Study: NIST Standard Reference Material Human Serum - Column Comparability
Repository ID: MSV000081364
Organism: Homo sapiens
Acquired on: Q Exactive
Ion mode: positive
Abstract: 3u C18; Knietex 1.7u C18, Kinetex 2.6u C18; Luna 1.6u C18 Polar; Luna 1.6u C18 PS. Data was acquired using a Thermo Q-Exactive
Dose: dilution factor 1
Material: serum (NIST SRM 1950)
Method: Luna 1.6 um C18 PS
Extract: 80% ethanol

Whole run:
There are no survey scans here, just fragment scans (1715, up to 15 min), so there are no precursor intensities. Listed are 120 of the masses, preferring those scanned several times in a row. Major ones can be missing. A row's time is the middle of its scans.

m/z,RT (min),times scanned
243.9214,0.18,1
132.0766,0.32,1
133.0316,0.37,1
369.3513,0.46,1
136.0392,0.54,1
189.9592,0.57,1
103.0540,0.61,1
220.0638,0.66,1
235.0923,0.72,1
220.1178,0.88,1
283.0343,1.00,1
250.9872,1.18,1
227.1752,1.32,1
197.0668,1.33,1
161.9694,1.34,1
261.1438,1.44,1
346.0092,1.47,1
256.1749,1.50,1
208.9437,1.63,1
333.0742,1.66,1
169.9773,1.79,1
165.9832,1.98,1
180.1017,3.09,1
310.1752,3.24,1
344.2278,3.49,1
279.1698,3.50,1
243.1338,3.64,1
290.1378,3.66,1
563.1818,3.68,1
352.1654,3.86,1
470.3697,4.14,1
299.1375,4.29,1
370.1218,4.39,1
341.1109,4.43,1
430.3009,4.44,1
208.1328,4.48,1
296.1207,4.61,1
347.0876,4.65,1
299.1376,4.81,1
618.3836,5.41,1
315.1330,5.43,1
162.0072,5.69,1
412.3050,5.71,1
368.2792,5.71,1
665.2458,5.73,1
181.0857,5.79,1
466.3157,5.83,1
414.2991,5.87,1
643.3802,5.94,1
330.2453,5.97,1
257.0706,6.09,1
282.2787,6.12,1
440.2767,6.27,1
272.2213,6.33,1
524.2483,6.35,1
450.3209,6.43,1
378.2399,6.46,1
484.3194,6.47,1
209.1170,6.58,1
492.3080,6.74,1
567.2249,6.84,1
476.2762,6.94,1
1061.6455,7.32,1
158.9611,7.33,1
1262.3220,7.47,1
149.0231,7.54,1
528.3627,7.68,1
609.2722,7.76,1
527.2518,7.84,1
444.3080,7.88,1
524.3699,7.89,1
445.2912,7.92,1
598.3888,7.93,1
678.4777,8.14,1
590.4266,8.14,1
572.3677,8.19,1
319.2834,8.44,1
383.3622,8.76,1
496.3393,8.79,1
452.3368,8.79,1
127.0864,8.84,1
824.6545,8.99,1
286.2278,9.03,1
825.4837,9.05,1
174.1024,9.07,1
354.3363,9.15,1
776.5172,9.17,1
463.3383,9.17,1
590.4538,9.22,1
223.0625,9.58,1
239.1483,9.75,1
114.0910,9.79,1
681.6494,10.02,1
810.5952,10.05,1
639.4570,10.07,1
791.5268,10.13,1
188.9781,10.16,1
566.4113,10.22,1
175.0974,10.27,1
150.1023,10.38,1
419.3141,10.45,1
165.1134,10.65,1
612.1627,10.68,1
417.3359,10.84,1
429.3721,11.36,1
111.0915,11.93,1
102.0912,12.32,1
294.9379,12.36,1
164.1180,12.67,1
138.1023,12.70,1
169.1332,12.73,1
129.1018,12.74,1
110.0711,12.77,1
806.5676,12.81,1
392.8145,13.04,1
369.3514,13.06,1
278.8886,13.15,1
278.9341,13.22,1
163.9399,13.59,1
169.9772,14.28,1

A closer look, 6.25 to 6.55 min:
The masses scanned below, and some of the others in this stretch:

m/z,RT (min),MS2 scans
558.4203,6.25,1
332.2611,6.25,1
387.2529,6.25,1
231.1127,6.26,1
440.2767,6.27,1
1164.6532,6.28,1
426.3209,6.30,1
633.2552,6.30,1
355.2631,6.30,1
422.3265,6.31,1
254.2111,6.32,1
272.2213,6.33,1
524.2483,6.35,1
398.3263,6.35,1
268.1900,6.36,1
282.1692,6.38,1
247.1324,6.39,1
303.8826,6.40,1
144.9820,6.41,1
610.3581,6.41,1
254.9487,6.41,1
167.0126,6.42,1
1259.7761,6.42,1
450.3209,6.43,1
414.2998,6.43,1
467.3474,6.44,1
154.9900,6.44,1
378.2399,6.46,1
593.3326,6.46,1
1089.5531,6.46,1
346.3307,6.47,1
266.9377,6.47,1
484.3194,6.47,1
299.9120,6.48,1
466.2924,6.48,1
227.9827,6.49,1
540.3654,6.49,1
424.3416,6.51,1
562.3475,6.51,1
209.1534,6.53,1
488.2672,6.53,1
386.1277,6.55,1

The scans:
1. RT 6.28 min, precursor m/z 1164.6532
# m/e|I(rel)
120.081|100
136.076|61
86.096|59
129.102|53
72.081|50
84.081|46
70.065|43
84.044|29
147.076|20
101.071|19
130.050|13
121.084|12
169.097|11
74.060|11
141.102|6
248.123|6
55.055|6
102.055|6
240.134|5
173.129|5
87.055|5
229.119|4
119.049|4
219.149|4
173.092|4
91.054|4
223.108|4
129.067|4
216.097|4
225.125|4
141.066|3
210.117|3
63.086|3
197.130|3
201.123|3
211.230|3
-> By mass alone: 169.097 C8H13N2O2+, 147.076 C5H11N2O3+, 141.102 C7H13N2O+, 136.076 C8H10NO+, 130.050 C5H8NO3+, 129.102 C6H13N2O+, 120.081 C8H10N+, 102.055 C4H8NO2+, 101.071 C4H9N2O+, 86.096 C5H12N+, 84.081 C5H10N+, 84.044 C4H6NO+, 74.060 C3H8NO+, 72.081 C4H10N+, 70.065 C4H8N+, 55.055 C4H7+. Often a marker: 136.076 (tyrosine immonium), 120.081 (phenylalanine immonium), 86.096 (leucine or isoleucine immonium); isomers are possible. No formula scored well. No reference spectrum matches.

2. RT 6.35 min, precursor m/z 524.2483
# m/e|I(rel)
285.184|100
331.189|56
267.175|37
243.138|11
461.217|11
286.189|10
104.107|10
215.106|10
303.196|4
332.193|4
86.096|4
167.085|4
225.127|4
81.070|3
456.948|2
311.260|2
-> C26H38NO10+; most likely C26H34O10 as [M+NH4]+. No structure assigned. Estimated probability 0.88. Class: Prenol lipids.
Fragment ions:
  461.217 = C25H33O8+ loss of CH5NO2
  331.189 = C20H27O4+ loss of C6H11NO6
  285.184 = C19H25O2+
  267.175 = C19H23O+
  243.138 = C16H19O2+
  215.106 = C14H15O2+

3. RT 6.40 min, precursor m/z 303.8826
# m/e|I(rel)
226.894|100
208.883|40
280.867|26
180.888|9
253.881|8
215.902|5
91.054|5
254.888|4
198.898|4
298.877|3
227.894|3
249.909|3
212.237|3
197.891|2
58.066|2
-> Likely inorganic or metal-containing ion. Estimated probability 0.80.

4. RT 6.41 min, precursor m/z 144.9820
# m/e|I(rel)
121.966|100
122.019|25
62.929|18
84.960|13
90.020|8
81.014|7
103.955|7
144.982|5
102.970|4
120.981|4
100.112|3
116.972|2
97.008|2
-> Likely inorganic or metal-containing ion. Estimated probability 0.80.

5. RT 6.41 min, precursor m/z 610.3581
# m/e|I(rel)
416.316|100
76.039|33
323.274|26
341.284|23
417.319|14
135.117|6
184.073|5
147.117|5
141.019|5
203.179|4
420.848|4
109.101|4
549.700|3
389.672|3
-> [M+H]+ of C32H51NO10; a weak lead is CC(CCC(=O)NCC(=O)O)C1CCC2C3CCC4CC(OC5OC(C(=O)O)C(O)C(O)C5O)CCC4(C)C3CCC12C or something close to it. Estimated probability 0.52. Class: Steroids and steroid derivatives.
Candidates for C32H51NO10 [M+H]+, with the chance of each:
  CC(CCC(=O)NCC(=O)O)C1CCC2C3CCC4CC(OC5OC(C(=O)O)C(O)C(O)C5O)CCC4(C)C3CCC12C 0.33
  CC(CCC(=O)NCC(=O)O)C1CCC2C3CCC4CC(OC(=O)C(O)C(O)C(O)C(O)C=O)CCC4(C)C3CCC12C (in silico) 0.04
  not listed 0.63
Fragment ions:
  416.316 = C26H42NO3+ loss of C6H10O7
  341.284 = C24H37O+
  323.274 = C24H35+
  203.179 = C15H23+
  147.117 = C11H15+
  141.019 = C6H5O4+
  135.117 = C10H15+
  76.039 = C2H6NO2+

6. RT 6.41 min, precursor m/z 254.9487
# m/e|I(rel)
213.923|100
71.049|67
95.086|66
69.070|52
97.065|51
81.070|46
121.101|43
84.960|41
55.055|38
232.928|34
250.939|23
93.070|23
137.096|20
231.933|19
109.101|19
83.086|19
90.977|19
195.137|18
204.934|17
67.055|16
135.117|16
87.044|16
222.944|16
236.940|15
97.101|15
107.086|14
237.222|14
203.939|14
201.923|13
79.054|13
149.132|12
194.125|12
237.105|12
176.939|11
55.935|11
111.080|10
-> Likely inorganic or metal-containing ion. This scan alone may not settle the call. Estimated probability 0.78.

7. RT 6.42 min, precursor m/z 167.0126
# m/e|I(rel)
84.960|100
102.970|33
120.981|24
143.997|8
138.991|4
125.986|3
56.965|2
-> Likely inorganic or metal-containing ion. Estimated probability 0.80.

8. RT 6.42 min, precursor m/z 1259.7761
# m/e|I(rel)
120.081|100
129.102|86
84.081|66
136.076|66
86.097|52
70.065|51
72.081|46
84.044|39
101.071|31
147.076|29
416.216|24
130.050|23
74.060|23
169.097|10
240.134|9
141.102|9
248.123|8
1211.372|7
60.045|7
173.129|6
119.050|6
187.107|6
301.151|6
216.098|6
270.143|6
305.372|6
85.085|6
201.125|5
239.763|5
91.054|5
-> By mass alone: 147.076 C5H11N2O3+, 136.076 C8H10NO+, 130.050 C5H8NO3+, 129.102 C6H13N2O+, 120.081 C8H10N+, 101.071 C4H9N2O+, 86.097 C5H12N+, 84.081 C5H10N+, 84.044 C4H6NO+, 74.060 C3H8NO+, 72.081 C4H10N+, 70.065 C4H8N+, 60.045 C2H6NO+. Often a marker: 136.076 (tyrosine immonium), 120.081 (phenylalanine immonium), 86.097 (leucine or isoleucine immonium); isomers are possible. No formula scored well. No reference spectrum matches.

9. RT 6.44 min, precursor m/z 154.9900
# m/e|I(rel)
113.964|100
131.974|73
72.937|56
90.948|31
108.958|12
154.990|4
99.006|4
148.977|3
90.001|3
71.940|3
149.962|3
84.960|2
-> Likely inorganic or metal-containing ion. Estimated probability 0.80.

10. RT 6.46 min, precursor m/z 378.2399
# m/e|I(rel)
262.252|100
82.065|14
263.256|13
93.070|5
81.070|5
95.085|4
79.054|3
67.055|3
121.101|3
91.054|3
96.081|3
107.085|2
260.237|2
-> Composition C18H37NO5P+; not identified further.

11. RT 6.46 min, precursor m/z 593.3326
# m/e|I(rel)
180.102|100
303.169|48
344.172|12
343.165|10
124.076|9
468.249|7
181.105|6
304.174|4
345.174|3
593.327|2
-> [M+H]+ of C33H44N4O6; best candidate, uncertain: Urobilinogen, CCC1=C(C)C(Cc2[nH]c(Cc3[nH]c(CC4NC(=O)C(C)=C4CC)c(C)c3CCC(=O)O)c(CCC(=O)O)c2C)NC1=O. Estimated probability 0.70. Class: Tetrapyrroles and derivatives.
Candidates for C33H44N4O6 [M+H]+, with the chance of each:
  Urobilinogen, CCC1=C(C)C(Cc2[nH]c(Cc3[nH]c(CC4NC(=O)C(C)=C4CC)c(C)c3CCC(=O)O)c(CCC(=O)O)c2C)NC1=O 0.70
  CCC1=C(C)C(Cc2[nH]c(Cc3[nH]c(CC4NC(=O)C(CC)=C4C)c(C)c3CCC(=O)O)c(CCC(=O)O)c2C)NC1=O 0.06
  not listed 0.24
Fragment ions:
  593.327 = precursor
  468.249 = C26H34N3O5+ loss of C7H11NO
  344.172 = C19H24N2O4+•
  343.165 = C19H23N2O4+
  303.169 = C17H23N2O3+
  180.102 = C10H14NO2+
  124.076 = C7H10NO+

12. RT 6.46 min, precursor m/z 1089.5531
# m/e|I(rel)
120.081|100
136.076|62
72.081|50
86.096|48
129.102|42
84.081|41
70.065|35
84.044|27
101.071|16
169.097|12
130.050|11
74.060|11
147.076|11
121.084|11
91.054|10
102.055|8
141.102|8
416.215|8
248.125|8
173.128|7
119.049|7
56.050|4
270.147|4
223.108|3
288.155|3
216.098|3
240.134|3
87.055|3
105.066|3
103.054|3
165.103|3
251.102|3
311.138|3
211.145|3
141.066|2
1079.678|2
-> By mass alone: 169.097 C8H13N2O2+, 147.076 C5H11N2O3+, 141.102 C7H13N2O+, 136.076 C8H10NO+, 130.050 C5H8NO3+, 129.102 C6H13N2O+, 120.081 C8H10N+, 102.055 C4H8NO2+, 101.071 C4H9N2O+, 91.054 C7H7+, 86.096 C5H12N+, 84.081 C5H10N+, 84.044 C4H6NO+, 74.060 C3H8NO+, 72.081 C4H10N+, 70.065 C4H8N+. Often a marker: 136.076 (tyrosine immonium), 120.081 (phenylalanine immonium), 86.096 (leucine or isoleucine immonium); isomers are possible. No formula scored well. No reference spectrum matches.

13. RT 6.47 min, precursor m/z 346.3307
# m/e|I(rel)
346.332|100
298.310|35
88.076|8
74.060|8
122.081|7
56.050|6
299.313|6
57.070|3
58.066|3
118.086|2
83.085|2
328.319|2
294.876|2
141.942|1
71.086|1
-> [M+H]+ of C20H43NO3; a weak lead is N,N-bis(2-hydroxyethyl)hexadecan-1-amine oxide, CCCCCCCCCCCCCCCC[N+]([O-])(CCO)CCO or something close to it. Estimated probability 0.51. Class: Organonitrogen compounds.
Candidates for C20H43NO3 [M+H]+, with the chance of each:
  N,N-bis(2-hydroxyethyl)hexadecan-1-amine oxide, CCCCCCCCCCCCCCCC[N+]([O-])(CCO)CCO 0.49
  not listed 0.51
Fragment ions:
  346.332 = precursor
  328.319 = C20H42NO2+ loss of H2O
  298.310 = C19H40NO+ loss of CH4O2
  122.081 = C4H12NO3+
  118.086 = C5H12NO2+
  88.076 = C4H10NO+
  83.085 = C6H11+
  74.060 = C3H8NO+
  71.086 = C5H11+
  58.066 = C3H8N+
  57.070 = C4H9+
  56.050 = C3H6N+

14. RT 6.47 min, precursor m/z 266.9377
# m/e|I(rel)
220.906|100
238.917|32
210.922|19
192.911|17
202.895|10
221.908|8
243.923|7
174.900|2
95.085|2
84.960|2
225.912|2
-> Likely inorganic or metal-containing ion. Estimated probability 0.80.

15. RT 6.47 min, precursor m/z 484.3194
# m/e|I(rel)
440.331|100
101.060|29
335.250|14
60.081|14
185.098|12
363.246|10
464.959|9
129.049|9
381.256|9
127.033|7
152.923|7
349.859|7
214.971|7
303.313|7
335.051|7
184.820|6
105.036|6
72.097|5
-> Tentative composition C25H46N3O4S+. Estimated probability 0.63.
Candidates for C25H46N3O4S [M]+, with the chance of each:
  CCCCCCCCCCCCCCC(Sc1ncc(CC(C(=O)O)[N+](C)(C)C)[nH]1)C(=O)O (in silico) 0.14
  not listed 0.86
Fragment ions:
  440.331 = C24H46N3O2S+ loss of CO2
  381.256 = C21H37N2O2S+ loss of C4H9NO2
  363.246 = C21H35N2OS+ loss of C4H11NO3
  335.250 = C20H35N2S+ loss of C5H11NO4
  129.049 = C5H9N2S+
  105.036 = C4H9OS+
  101.060 = C5H9O2+
  60.081 = C3H10N+

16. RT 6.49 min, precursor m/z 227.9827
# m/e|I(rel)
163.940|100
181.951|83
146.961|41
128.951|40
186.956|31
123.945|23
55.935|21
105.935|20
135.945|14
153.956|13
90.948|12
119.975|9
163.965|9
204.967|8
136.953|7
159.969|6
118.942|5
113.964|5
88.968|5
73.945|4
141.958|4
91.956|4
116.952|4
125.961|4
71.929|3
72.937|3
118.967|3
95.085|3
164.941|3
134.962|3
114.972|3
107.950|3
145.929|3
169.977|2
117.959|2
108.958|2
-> Likely inorganic or metal-containing ion. Estimated probability 0.80.

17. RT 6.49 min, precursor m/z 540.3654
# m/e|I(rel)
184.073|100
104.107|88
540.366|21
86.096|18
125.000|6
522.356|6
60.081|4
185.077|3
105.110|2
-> C26H55NO8P+; most likely C26H54NO8P as [M+H]+. No structure assigned. Estimated probability 0.94. Class: Glycerophospholipids.
Fragment ions:
  540.366 = precursor
  522.356 = C26H53NO7P+ loss of H2O
  184.073 = C5H15NO4P+
  125.000 = C2H6O4P+
  104.107 = C5H14NO+
  86.096 = C5H12N+
  60.081 = C3H10N+

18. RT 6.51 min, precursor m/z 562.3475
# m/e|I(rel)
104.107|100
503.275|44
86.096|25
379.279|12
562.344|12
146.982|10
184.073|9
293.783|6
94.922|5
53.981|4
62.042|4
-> Elutes with scan 17, and the two masses fit one molecule, C26H54NO8P, as [M+H]+ there and [M+Na]+ here. A weak lead: LPC 18:0;O, C26H54NO8P, [M+Na]+. Estimated probability 0.88.
Fragment ions:
  562.344 = precursor
  503.275 = C23H45NaO8P+ loss of C3H9N
  146.982 = C2H5NaO4P+
  104.107 = C5H14NO+
  86.096 = C5H12N+

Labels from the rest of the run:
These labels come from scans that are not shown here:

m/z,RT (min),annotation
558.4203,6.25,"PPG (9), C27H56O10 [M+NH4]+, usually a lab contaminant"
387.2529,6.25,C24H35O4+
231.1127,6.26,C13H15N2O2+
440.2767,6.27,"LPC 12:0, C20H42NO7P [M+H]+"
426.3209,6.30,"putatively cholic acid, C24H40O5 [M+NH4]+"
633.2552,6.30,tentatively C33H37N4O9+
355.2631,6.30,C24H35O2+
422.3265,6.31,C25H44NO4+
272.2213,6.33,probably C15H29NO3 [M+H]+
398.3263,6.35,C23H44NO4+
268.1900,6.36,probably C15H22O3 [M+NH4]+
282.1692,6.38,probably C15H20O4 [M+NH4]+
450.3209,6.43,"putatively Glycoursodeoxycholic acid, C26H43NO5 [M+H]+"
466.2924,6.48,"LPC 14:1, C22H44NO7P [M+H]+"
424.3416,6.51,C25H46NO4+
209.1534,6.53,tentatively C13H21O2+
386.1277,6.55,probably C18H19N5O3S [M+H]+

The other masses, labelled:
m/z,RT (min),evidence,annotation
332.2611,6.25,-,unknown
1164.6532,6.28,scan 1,unknown
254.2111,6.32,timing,probably [M+H-H2O]+ of the molecule that gives 272.2213 (C15H29NO3)
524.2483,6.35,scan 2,probably C26H34O10 [M+NH4]+
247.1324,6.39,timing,probably [M+H-H2O]+ of the molecule that gives 282.1692 (C15H20O4)
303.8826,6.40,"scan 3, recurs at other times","probably an inorganic or metal-containing ion (perhaps background, or a peak's tail)"
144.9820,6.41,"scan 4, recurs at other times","probably an inorganic or metal-containing ion (perhaps background, or a peak's tail)"
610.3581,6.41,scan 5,"tentatively CC(CCC(=O)NCC(=O)O)C1CCC2C3CCC4CC(OC5OC(C(=O)O)C(O)C(O)C5O)CCC4(C)C3CCC12C or an isomer, C32H51NO10 [M+H]+"
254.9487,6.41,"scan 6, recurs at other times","probably an inorganic or metal-containing ion (perhaps background, or a peak's tail)"
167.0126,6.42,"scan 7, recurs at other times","probably an inorganic or metal-containing ion (perhaps background, or a peak's tail)"
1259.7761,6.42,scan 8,unknown
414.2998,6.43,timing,probably [M+H-2H2O]+ of the molecule that gives 450.3209 (putatively Glycoursodeoxycholic acid)
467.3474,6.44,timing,probably [M+NH4]+ of the molecule that gives 450.3209 (putatively Glycoursodeoxycholic acid)
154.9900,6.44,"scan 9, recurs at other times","probably an inorganic or metal-containing ion (perhaps background, or a peak's tail)"
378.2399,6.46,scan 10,probably C18H37NO5P+
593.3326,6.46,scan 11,"tentatively Urobilinogen, C33H44N4O6 [M+H]+"
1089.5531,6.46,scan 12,unknown
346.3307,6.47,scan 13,"tentatively N,N-bis(2-hydroxyethyl)hexadecan-1-amine oxide or an isomer, C20H43NO3 [M+H]+, usually a lab contaminant"
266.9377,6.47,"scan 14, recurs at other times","probably an inorganic or metal-containing ion (perhaps background, or a peak's tail)"
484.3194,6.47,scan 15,tentatively C25H46N3O4S+
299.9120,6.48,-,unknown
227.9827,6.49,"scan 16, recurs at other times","probably an inorganic or metal-containing ion (perhaps background, or a peak's tail)"
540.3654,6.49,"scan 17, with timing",probably [M+H]+ of the molecule that gives 562.3475 (tentatively LPC 18:0;O)
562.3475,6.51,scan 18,"tentatively LPC 18:0;O, C26H54NO8P [M+Na]+"
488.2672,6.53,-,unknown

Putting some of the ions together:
- At 6.33 min, 2 masses probably come from one molecule, C15H29NO3: 272.2213 [M+H]+ and 254.2111 [M+H-H2O]+.
- At 6.38 min, 2 masses probably come from one molecule, C15H20O4: 282.1692 [M+NH4]+ and 247.1324 [M+H-H2O]+.
- At 6.43 min, 3 masses probably come from one molecule, putatively Glycoursodeoxycholic acid (C26H43NO5): 450.3209 [M+H]+, 467.3474 [M+NH4]+ and 414.2998 [M+H-2H2O]+.
- At 6.51 min, 2 masses probably come from one molecule, tentatively LPC 18:0;O (C26H54NO8P): 562.3475 [M+Na]+ and 540.3654 [M+H]+.